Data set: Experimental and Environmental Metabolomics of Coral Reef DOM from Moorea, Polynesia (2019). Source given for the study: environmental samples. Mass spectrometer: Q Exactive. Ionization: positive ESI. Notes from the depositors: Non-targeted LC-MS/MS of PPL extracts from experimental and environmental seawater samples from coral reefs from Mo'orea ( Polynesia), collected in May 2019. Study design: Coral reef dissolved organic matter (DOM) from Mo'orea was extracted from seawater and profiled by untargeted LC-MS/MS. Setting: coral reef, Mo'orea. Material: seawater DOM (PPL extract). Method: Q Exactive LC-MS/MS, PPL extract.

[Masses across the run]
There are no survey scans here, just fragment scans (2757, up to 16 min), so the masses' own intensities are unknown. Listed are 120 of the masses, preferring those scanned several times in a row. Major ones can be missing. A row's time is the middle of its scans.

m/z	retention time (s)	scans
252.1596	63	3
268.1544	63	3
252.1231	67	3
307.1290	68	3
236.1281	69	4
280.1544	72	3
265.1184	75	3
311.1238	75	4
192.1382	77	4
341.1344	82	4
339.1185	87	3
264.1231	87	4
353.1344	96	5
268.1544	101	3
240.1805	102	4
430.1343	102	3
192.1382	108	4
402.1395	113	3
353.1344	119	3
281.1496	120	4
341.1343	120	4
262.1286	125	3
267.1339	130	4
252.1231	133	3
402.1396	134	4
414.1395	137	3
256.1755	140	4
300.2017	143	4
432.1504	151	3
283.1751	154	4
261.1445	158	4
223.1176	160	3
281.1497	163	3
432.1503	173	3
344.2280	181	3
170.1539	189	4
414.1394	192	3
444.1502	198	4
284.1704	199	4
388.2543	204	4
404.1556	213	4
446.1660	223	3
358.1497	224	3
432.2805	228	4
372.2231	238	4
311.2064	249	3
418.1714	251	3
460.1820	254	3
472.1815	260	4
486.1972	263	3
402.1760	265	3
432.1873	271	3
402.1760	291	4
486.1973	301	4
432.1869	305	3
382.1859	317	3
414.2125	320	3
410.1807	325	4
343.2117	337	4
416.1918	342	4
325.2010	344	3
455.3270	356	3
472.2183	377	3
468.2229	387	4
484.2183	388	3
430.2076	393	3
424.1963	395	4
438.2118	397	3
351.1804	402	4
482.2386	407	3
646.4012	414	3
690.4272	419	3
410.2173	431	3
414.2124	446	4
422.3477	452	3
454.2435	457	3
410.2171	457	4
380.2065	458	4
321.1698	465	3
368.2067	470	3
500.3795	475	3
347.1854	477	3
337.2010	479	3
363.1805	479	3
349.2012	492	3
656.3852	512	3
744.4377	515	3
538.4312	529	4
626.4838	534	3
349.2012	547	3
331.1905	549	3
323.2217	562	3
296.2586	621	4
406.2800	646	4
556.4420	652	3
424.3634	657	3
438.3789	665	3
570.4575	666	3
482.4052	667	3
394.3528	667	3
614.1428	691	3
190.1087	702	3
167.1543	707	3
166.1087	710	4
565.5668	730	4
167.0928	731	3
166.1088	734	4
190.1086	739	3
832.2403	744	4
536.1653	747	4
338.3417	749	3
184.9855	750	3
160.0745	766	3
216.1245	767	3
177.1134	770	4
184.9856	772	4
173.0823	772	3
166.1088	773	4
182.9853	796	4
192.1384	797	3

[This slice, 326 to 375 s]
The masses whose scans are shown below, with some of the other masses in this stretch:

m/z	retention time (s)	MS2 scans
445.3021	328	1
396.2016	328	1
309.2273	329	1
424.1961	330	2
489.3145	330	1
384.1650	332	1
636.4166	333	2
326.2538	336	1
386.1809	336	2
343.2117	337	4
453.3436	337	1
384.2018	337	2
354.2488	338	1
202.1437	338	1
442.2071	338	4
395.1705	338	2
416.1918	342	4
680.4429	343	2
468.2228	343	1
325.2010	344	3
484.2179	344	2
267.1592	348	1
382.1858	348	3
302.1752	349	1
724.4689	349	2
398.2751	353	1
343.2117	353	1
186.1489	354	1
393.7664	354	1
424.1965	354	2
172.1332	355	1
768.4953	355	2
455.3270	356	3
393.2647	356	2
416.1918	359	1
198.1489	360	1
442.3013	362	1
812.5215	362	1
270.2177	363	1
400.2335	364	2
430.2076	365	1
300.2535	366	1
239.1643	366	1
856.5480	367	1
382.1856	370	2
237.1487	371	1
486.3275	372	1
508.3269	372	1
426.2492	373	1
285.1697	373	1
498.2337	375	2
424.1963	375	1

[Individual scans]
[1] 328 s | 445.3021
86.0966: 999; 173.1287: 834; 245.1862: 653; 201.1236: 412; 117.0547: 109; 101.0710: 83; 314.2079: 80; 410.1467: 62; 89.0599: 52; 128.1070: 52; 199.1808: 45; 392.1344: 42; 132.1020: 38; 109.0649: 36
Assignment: Ion C21H41N4O6+, likely [M+H]+ of C21H40N4O6; structure open. Confidence 0.96.
Assigned peaks:
  314.2079: C15H28N3O4+
  245.1862: C12H25N2O3+
  201.1236: C9H17N2O3+
  199.1808: C11H23N2O+
  173.1287: C8H17N2O2+
  128.1070: C7H14NO+
  117.0547: C5H9O3+
  101.0710: C4H9N2O+
  86.0966: C5H12N+

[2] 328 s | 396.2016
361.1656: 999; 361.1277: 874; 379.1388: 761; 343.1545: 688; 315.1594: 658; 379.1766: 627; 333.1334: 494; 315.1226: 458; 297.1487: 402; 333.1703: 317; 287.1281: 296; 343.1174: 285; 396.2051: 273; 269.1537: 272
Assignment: Ion C20H30NO7+, likely [M+NH4]+ of C20H26O7; structure open. Confidence 0.98.
Assigned peaks:
  396.2051: C20H30NO7+ (precursor)
  379.1766: C20H27O7+
  361.1656: C20H25O6+
  343.1545: C20H23O5+
  333.1703: C19H25O5+
  333.1334: C18H21O6+
  315.1594: C19H23O4+
  315.1226: C18H19O5+
  297.1487: C19H21O3+
  287.1281: C17H19O4+
  269.1537: C18H21O2+

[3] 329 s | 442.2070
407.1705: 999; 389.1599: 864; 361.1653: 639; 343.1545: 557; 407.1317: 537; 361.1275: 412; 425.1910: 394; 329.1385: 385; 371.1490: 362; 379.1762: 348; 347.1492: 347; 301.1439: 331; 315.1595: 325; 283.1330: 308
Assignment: Ion C21H32NO9+, likely [M+NH4]+ of C21H28O9; structure open. Confidence 0.97.
Assigned peaks:
  407.1705: C21H27O8+
  389.1599: C21H25O7+
  379.1762: C20H27O7+
  371.1490: C21H23O6+
  361.1653: C20H25O6+
  361.1275: C19H21O7+
  347.1492: C19H23O6+
  343.1545: C20H23O5+
  329.1385: C19H21O5+
  315.1595: C19H23O4+
  301.1439: C18H21O4+
  283.1330: C18H19O3+

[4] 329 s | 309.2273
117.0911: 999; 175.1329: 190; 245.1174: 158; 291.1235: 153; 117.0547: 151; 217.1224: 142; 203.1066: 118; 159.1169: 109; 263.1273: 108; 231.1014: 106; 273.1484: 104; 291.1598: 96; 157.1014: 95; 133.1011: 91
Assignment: Ion C15H33O6+, likely [M+H]+ of C15H32O6; structure open. Confidence 0.98.
Assigned peaks:
  175.1329: C9H19O3+
  159.1169: C12H15+
  157.1014: C12H13+
  133.1011: C10H13+
  117.0911: C6H13O2+
  117.0547: C5H9O3+

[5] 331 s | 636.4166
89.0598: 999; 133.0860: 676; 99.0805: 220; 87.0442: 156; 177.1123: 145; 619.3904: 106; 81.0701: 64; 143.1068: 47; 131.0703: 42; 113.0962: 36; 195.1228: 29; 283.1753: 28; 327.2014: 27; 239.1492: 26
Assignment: Ion C28H62NO14+, likely [M+NH4]+ of C28H58O14; structure open. Confidence 0.99.
Assigned peaks:
  619.3904: C28H59O14+
  177.1123: C8H17O4+
  143.1068: C8H15O2+
  133.0860: C6H13O3+
  131.0703: C6H11O3+
  99.0805: C6H11O+
  89.0598: C4H9O2+
  87.0442: C4H7O2+
  81.0701: C6H9+

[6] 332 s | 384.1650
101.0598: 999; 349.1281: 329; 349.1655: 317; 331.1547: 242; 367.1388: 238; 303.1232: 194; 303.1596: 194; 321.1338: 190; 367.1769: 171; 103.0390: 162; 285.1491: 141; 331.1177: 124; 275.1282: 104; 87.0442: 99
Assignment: Ion C18H26NO8+, likely [M+NH4]+ of C18H22O8; structure open. Confidence 0.93.
Assigned peaks:
  367.1388: C18H23O8+
  349.1281: C18H21O7+
  331.1177: C18H19O6+
  321.1338: C17H21O6+
  303.1232: C17H19O5+
  275.1282: C16H19O4+
  103.0390: C4H7O3+
  101.0598: C5H9O2+
  87.0442: C4H7O2+

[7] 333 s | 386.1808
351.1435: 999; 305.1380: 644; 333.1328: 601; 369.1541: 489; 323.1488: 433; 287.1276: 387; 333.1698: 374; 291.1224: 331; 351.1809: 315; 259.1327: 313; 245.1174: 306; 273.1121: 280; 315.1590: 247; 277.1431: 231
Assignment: Ion C18H28NO8+, likely [M+NH4]+ of C18H24O8; structure open. Confidence 0.99.
Assigned peaks:
  369.1541: C18H25O8+
  351.1435: C18H23O7+
  333.1328: C18H21O6+
  323.1488: C17H23O6+
  305.1380: C17H21O5+
  291.1224: C16H19O5+
  287.1276: C17H19O4+
  277.1431: C16H21O4+
  273.1121: C16H17O4+
  259.1327: C16H19O3+
  245.1174: C15H17O3+

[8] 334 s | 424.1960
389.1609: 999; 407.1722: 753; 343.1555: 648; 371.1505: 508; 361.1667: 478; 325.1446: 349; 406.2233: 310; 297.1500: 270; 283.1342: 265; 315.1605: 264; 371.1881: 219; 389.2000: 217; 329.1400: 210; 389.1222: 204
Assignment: Ion C21H30NO8+, likely [M+NH4]+ of C21H26O8; structure open. Confidence 0.96.
Assigned peaks:
  389.1609: C21H25O7+
  371.1505: C21H23O6+
  325.1446: C20H21O4+

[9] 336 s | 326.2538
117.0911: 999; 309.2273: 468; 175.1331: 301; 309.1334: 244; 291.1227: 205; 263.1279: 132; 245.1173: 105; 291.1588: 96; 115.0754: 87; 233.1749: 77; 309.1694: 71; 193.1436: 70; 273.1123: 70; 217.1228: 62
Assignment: Ion C15H36NO6+, likely [M+NH4]+ of C15H32O6; structure open. Confidence 0.99.
Assigned peaks:
  309.2273: C15H33O6+
  233.1749: C12H25O4+
  193.1436: C9H21O4+
  175.1331: C9H19O3+
  117.0911: C6H13O2+
  115.0754: C6H11O2+

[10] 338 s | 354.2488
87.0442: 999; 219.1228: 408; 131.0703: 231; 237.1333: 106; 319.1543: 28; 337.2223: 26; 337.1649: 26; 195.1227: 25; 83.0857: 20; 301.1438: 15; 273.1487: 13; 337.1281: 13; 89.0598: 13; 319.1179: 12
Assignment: Ion C16H36NO7+, likely [M+NH4]+ of C16H32O7; structure open. Confidence 0.99.
Assigned peaks:
  237.1333: C10H21O6+
  131.0703: C6H11O3+
  87.0442: C4H7O2+

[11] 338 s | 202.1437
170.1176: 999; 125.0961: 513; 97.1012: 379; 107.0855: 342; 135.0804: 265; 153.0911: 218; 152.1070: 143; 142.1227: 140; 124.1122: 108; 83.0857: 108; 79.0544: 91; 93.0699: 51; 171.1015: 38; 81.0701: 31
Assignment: Ion formula C10H20NO3+; adduct and structure open. Confidence 1.00.
Assigned peaks:
  170.1176: C9H16NO2+
  153.0911: C9H13O2+
  152.1070: C9H14NO+
  142.1227: C8H16NO+
  135.0804: C9H11O+
  125.0961: C8H13O+
  124.1122: C8H14N+
  107.0855: C8H11+
  97.1012: C7H13+
  93.0699: C7H9+
  83.0857: C6H11+
  79.0544: C6H7+

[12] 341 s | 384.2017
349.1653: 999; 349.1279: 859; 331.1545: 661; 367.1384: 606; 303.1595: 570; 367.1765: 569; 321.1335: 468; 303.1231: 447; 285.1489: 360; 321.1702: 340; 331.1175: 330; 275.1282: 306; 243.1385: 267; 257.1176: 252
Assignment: Ion C19H30NO7+, likely [M+NH4]+ of C19H26O7; structure open. Confidence 0.99.
Assigned peaks:
  367.1765: C19H27O7+
  349.1653: C19H25O6+
  331.1545: C19H23O5+
  321.1702: C18H25O5+
  321.1335: C17H21O6+
  303.1595: C18H23O4+
  303.1231: C17H19O5+
  285.1489: C18H21O3+
  275.1282: C16H19O4+
  257.1176: C16H17O3+
  243.1385: C16H19O2+

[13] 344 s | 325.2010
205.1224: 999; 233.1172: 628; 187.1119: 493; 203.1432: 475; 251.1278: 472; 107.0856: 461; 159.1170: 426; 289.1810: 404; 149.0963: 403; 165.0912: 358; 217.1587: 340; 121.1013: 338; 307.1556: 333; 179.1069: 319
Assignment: Ion formula C18H29O5+; adduct and structure open. Confidence 1.00.
Assigned peaks:
  289.1810: C18H25O3+
  251.1278: C14H19O4+
  217.1587: C15H21O+
  205.1224: C13H17O2+
  203.1432: C14H19O+
  179.1069: C11H15O2+
  165.0912: C10H13O2+
  159.1170: C12H15+
  149.0963: C10H13O+
  121.1013: C9H13+
  107.0856: C8H11+

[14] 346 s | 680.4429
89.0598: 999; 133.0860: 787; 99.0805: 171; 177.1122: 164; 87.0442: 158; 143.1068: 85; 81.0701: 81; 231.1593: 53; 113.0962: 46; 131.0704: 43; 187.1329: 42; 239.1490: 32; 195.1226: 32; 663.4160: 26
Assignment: Ion C30H66NO15+, likely [M+NH4]+ of C30H62O15; structure open. Confidence 0.98.
Assigned peaks:
  231.1593: C12H23O4+
  187.1329: C10H19O3+
  177.1122: C8H17O4+
  143.1068: C8H15O2+
  133.0860: C6H13O3+
  131.0704: C6H11O3+
  113.0962: C7H13O+
  99.0805: C6H11O+
  89.0598: C4H9O2+
  87.0442: C4H7O2+
  81.0701: C6H9+
Chance of each structure for C30H62O15 [M+NH4]+:
  CCC(COCCOCCOCCOCCO)(COCCOCCOCCOCCO)COCCOCCOCCOCCO (in silico): 10%
  OCCOCCOCCOCCOCCOCCOCCCCOCCOCCOCCOCCOCCOCCOCCO: 4%
  not listed: 86%

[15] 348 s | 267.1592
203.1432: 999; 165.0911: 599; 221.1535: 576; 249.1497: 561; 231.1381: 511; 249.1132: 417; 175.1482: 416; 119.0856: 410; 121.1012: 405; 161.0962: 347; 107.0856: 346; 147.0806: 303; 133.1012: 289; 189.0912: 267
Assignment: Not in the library, but it fragments like Damsin (C=C1C(=O)OC2C1CCC(C)C1CCC(=O)C12C) offset by +18.0106 = +H2O. 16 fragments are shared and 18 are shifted. That gives C15H23O4+. Most simply water added: a hydrated form, or a less dehydrated ion of the same compound, position undetermined. The scaffold is a hypothesis.
Assigned peaks:
  231.1381: C15H19O2+
  221.1535: C14H21O2+
  203.1432: C14H19O+
  189.0912: C12H13O2+
  175.1482: C13H19+
  165.0911: C10H13O2+
  161.0962: C11H13O+
  147.0806: C10H11O+
  133.1012: C10H13+
  121.1012: C9H13+
  119.0856: C9H11+
  107.0856: C8H11+

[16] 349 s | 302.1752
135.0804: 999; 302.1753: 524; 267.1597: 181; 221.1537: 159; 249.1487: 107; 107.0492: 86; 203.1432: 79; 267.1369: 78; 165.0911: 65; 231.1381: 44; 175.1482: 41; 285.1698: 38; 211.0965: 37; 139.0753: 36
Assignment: Ion formula C18H24NO3+; adduct and structure open. Confidence 0.99.
Assigned peaks:
  302.1753: C18H24NO3+ (precursor)
  249.1487: C15H21O3+
  231.1381: C15H19O2+
  221.1537: C14H21O2+
  203.1432: C14H19O+
  175.1482: C13H19+
  165.0911: C10H13O2+
  135.0804: C9H11O+
  107.0492: C7H7O+

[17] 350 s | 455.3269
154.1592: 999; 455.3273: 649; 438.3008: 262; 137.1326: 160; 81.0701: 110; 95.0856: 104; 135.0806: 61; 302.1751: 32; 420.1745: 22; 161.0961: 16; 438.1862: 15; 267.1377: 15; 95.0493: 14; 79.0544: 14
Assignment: Ion formula C28H43N2O3+; adduct and structure open. Confidence 0.99.
Assigned peaks:
  455.3273: C28H43N2O3+ (precursor)
  438.3008: C28H40NO3+
  154.1592: C10H20N+
  137.1326: C10H17+
  135.0806: C9H11O+
  95.0856: C7H11+
  81.0701: C6H9+

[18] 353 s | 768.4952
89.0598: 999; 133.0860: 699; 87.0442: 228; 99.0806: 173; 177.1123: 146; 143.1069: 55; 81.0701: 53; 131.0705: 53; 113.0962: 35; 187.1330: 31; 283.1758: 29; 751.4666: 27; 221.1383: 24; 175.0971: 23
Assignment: Ion C34H74NO17+, likely [M+NH4]+ of C34H70O17; structure open. Confidence 0.92.
Assigned peaks:
  177.1123: C8H17O4+
  143.1069: C8H15O2+
  133.0860: C6H13O3+
  131.0705: C6H11O3+
  99.0806: C6H11O+
  89.0598: C4H9O2+
  87.0442: C4H7O2+
  81.0701: C6H9+
Chance of each structure for C34H70O17 [M+NH4]+:
  CCC(CO)(COCCOCCOCCOCCOCCOCCOCCO)COCCOCCOCCOCCOCCOCCOCCO (in silico): 7%
  CCC(COCCOCCOCCOCCO)(COCCOCCOCCOCCOCCO)COCCOCCOCCOCCOCCO (in silico): 4%
  not listed: 89%

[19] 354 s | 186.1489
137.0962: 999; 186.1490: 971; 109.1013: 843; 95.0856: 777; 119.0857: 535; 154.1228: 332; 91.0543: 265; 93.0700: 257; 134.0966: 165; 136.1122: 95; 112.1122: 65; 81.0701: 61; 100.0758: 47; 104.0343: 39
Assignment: Ion formula C10H20NO2+; adduct and structure open. Confidence 1.00.
Assigned peaks:
  186.1490: C10H20NO2+ (precursor)
  154.1228: C9H16NO+
  137.0962: C9H13O+
  136.1122: C9H14N+
  134.0966: C9H12N+
  119.0857: C9H11+
  112.1122: C7H14N+
  109.1013: C8H13+
  100.0758: C5H10NO+
  95.0856: C7H11+
  93.0700: C7H9+
  91.0543: C7H7+
  81.0701: C6H9+

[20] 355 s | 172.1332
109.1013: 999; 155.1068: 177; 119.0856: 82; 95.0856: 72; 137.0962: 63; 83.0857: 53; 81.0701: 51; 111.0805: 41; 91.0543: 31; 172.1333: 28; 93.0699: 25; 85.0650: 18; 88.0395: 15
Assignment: Ion C9H18NO2+, likely [M+NH4]+ of C9H14O2; structure open. Confidence 0.83.
Assigned peaks:
  172.1333: C9H18NO2+ (precursor)
  155.1068: C9H15O2+
  137.0962: C9H13O+
  119.0856: C9H11+
  111.0805: C7H11O+
  109.1013: C8H13+
  95.0856: C7H11+
  83.0857: C6H11+
  81.0701: C6H9+

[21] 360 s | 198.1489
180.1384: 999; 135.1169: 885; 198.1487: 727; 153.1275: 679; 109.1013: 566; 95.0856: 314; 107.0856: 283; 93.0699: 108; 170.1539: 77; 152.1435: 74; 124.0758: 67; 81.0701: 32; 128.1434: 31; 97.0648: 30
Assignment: Ion formula C11H20NO2+; adduct and structure open. Confidence 0.99.
Assigned peaks:
  198.1487: C11H20NO2+ (precursor)
  180.1384: C11H18NO+
  170.1539: C10H20NO+
  153.1275: C10H17O+
  152.1435: C10H18N+
  135.1169: C10H15+
  124.0758: C7H10NO+
  109.1013: C8H13+
  107.0856: C8H11+
  95.0856: C7H11+
  93.0699: C7H9+

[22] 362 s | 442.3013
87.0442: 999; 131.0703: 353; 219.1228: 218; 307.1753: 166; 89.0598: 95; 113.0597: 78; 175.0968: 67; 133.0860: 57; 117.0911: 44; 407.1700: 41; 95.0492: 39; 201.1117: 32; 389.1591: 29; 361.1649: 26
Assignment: Ion C20H44NO9+, likely [M+NH4]+ of C20H40O9; structure open. Confidence 0.96.
Assigned peaks:
  219.1228: C10H19O5+
  175.0968: C8H15O4+
  133.0860: C6H13O3+
  131.0703: C6H11O3+
  117.0911: C6H13O2+
  113.0597: C6H9O2+
  89.0598: C4H9O2+
  87.0442: C4H7O2+

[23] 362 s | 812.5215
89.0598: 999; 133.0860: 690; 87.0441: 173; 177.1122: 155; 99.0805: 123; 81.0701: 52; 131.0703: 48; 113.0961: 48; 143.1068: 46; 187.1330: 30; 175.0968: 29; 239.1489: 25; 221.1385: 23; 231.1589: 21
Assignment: Ion C36H78NO18+, likely [M+NH4]+ of C36H74O18; structure open. Confidence 0.91.
Assigned peaks:
  177.1122: C8H17O4+
  143.1068: C8H15O2+
  133.0860: C6H13O3+
  131.0703: C6H11O3+
  113.0961: C7H13O+
  99.0805: C6H11O+
  89.0598: C4H9O2+
  87.0441: C4H7O2+
  81.0701: C6H9+

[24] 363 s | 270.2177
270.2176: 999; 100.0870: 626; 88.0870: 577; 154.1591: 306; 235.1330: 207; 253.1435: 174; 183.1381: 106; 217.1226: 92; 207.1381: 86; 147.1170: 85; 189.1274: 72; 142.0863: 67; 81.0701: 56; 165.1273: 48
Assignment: Ion C14H28N3O2+, likely [M+H]+ of C14H27N3O2; structure open. Confidence 0.70.
Assigned peaks:
  270.2176: C14H28N3O2+ (precursor)
  183.1381: C11H19O2+
  165.1273: C11H17O+
  154.1591: C10H20N+
  147.1170: C11H15+
  142.0863: C7H12NO2+
  100.0870: C4H10N3+
  88.0870: C3H10N3+
  81.0701: C6H9+

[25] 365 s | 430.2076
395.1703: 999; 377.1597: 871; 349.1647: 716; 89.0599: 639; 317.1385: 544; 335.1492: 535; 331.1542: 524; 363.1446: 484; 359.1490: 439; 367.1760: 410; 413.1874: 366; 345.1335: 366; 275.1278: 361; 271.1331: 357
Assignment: Ion C20H32NO9+, likely [M+NH4]+ of C20H28O9; structure open. Confidence 0.98.
Assigned peaks:
  395.1703: C20H27O8+
  377.1597: C20H25O7+
  367.1760: C19H27O7+
  363.1446: C19H23O7+
  359.1490: C20H23O6+
  349.1647: C19H25O6+
  345.1335: C19H21O6+
  335.1492: C18H23O6+
  331.1542: C19H23O5+
  317.1385: C18H21O5+
  271.1331: C17H19O3+
  89.0599: C4H9O2+

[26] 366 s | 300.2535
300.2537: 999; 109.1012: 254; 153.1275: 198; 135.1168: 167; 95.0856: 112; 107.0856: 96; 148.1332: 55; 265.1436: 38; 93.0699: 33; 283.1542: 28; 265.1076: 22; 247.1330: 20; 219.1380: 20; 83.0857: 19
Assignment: Ion C17H34NO3+, likely [M+H]+ of C17H33NO3; structure open. Confidence 0.87.
Assigned peaks:
  300.2537: C17H34NO3+ (precursor)
  153.1275: C10H17O+
  148.1332: C7H18NO2+
  135.1168: C10H15+
  109.1012: C8H13+
  107.0856: C8H11+
  95.0856: C7H11+
  93.0699: C7H9+
  83.0857: C6H11+

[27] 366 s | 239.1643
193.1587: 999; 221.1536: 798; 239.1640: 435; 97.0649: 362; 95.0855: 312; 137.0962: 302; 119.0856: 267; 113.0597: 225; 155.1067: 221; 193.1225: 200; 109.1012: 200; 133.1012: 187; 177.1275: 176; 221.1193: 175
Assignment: Ion formula C14H23O3+; adduct and structure open. Confidence 1.00.
Assigned peaks:
  239.1640: C14H23O3+ (precursor)
  221.1536: C14H21O2+
  193.1587: C13H21O+
  193.1225: C12H17O2+
  177.1275: C12H17O+
  155.1067: C9H15O2+
  137.0962: C9H13O+
  133.1012: C10H13+
  119.0856: C9H11+
  113.0597: C6H9O2+
  109.1012: C8H13+
  97.0649: C6H9O+
  95.0855: C7H11+

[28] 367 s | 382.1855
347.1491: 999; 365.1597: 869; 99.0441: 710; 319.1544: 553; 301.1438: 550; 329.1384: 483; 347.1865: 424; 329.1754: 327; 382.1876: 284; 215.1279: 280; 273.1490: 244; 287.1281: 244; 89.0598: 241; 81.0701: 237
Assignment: Ion C19H28NO7+, likely [M+NH4]+ of C19H24O7; structure open. Confidence 0.98.
Assigned peaks:
  382.1876: C19H28NO7+ (precursor)
  365.1597: C19H25O7+
  347.1491: C19H23O6+
  329.1384: C19H21O5+
  319.1544: C18H23O5+
  301.1438: C18H21O4+
  287.1281: C17H19O4+
  273.1490: C17H21O3+
  215.1279: C11H19O4+
  99.0441: C5H7O2+
  89.0598: C4H9O2+
  81.0701: C6H9+

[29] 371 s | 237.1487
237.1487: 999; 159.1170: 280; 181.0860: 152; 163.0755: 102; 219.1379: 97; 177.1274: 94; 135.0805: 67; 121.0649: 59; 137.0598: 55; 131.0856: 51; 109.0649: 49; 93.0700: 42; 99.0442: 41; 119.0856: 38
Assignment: Ion C14H21O3+, likely [M+H]+ of C14H20O3; structure open. Confidence 0.90.
Assigned peaks:
  237.1487: C14H21O3+ (precursor)
  219.1379: C14H19O2+
  181.0860: C10H13O3+
  177.1274: C12H17O+
  163.0755: C10H11O2+
  159.1170: C12H15+
  137.0598: C8H9O2+
  135.0805: C9H11O+
  131.0856: C10H11+
  121.0649: C8H9O+
  119.0856: C9H11+
  109.0649: C7H9O+
  99.0442: C5H7O2+
  93.0700: C7H9+

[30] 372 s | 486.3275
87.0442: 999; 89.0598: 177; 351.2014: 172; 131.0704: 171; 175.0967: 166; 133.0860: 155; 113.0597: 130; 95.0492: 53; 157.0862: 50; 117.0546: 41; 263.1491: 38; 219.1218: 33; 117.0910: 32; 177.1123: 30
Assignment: Ion C22H48NO10+, likely [M+NH4]+ of C22H44O10; structure open. Confidence 0.97.
Assigned peaks:
  175.0967: C8H15O4+
  157.0862: C8H13O3+
  133.0860: C6H13O3+
  131.0704: C6H11O3+
  117.0546: C5H9O3+
  113.0597: C6H9O2+
  95.0492: C6H7O+
  89.0598: C4H9O2+
  87.0442: C4H7O2+

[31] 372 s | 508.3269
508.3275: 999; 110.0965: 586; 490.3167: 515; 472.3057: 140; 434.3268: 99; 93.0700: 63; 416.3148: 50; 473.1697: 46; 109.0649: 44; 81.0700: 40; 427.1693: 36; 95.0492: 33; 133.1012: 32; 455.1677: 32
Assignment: Ion formula C28H46NO7+; adduct and structure open. Confidence 1.00.
Assigned peaks:
  508.3275: C28H46NO7+ (precursor)
  490.3167: C28H44NO6+
  472.3057: C28H42NO5+
  434.3268: C26H44NO4+
  416.3148: C26H42NO3+
  133.1012: C10H13+
  110.0965: C7H12N+
  109.0649: C7H9O+
  95.0492: C6H7O+
  93.0700: C7H9+
  81.0700: C6H9+

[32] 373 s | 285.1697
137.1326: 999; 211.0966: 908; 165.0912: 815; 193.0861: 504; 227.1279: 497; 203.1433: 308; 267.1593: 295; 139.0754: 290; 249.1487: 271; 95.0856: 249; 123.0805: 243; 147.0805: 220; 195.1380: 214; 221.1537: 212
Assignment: Ion formula C15H25O5+; adduct and structure open. Confidence 1.00.
Assigned peaks:
  267.1593: C15H23O4+
  249.1487: C15H21O3+
  227.1279: C12H19O4+
  221.1537: C14H21O2+
  211.0966: C11H15O4+
  203.1433: C14H19O+
  195.1380: C12H19O2+
  165.0912: C10H13O2+
  147.0805: C10H11O+
  139.0754: C8H11O2+
  137.1326: C10H17+
  123.0805: C8H11O+
  95.0856: C7H11+

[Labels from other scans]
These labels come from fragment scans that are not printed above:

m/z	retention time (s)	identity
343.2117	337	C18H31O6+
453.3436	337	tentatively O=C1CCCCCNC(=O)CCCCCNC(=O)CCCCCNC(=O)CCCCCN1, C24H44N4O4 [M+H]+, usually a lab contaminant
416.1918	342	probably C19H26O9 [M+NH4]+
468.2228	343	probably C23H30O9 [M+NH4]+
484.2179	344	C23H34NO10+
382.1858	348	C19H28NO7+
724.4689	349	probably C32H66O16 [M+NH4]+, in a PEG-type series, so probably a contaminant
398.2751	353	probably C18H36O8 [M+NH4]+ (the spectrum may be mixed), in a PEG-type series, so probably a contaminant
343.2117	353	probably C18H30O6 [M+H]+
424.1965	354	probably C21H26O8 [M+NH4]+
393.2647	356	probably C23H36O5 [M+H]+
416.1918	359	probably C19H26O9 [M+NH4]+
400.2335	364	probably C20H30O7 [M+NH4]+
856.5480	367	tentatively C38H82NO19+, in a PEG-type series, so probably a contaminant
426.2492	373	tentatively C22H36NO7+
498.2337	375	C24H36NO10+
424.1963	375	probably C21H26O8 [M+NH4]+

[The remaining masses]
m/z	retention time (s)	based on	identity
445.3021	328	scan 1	probably C21H40N4O6 [M+H]+
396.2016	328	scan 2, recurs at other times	probably C20H26O7 [M+NH4]+ (perhaps background, or a peak's tail)
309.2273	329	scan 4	probably C15H32O6 [M+H]+
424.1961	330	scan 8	probably C21H26O8 [M+NH4]+
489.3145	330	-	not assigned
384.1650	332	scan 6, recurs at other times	probably C18H22O8 [M+NH4]+ (perhaps background, or a peak's tail)
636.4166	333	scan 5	probably C28H58O14 [M+NH4]+, in a PEG-type series, so probably a contaminant
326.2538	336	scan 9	probably C15H32O6 [M+NH4]+
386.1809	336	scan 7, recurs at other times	probably C18H24O8 [M+NH4]+ (perhaps background, or a peak's tail)
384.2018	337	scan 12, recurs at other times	probably C19H26O7 [M+NH4]+ (perhaps background, or a peak's tail)
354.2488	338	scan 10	probably C16H32O7 [M+NH4]+, in a PEG-type series, so probably a contaminant
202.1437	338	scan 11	C10H20NO3+
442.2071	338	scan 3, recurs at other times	probably C21H28O9 [M+NH4]+ (perhaps background, or a peak's tail)
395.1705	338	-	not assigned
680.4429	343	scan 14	probably C30H62O15 [M+NH4]+, in a PEG-type series, so probably a contaminant
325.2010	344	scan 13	C18H29O5+
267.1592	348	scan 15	C15H23O4+
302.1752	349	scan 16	C18H24NO3+
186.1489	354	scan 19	C10H20NO2+
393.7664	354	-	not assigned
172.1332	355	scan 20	probably C9H14O2 [M+NH4]+
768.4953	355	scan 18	probably C34H70O17 [M+NH4]+, in a PEG-type series, so probably a contaminant
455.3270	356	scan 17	C28H43N2O3+
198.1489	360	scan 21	C11H20NO2+
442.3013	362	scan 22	probably C20H40O9 [M+NH4]+, in a PEG-type series, so probably a contaminant
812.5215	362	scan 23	probably C36H74O18 [M+NH4]+, in a PEG-type series, so probably a contaminant
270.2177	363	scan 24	probably C14H27N3O2 [M+H]+
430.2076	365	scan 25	probably C20H28O9 [M+NH4]+
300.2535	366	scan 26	probably C17H33NO3 [M+H]+
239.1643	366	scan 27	C14H23O3+
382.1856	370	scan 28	probably C19H24O7 [M+NH4]+
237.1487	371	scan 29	probably C14H20O3 [M+H]+
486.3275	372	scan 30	probably C22H44O10 [M+NH4]+, in a PEG-type series, so probably a contaminant
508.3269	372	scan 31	C28H46NO7+
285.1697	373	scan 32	C15H25O5+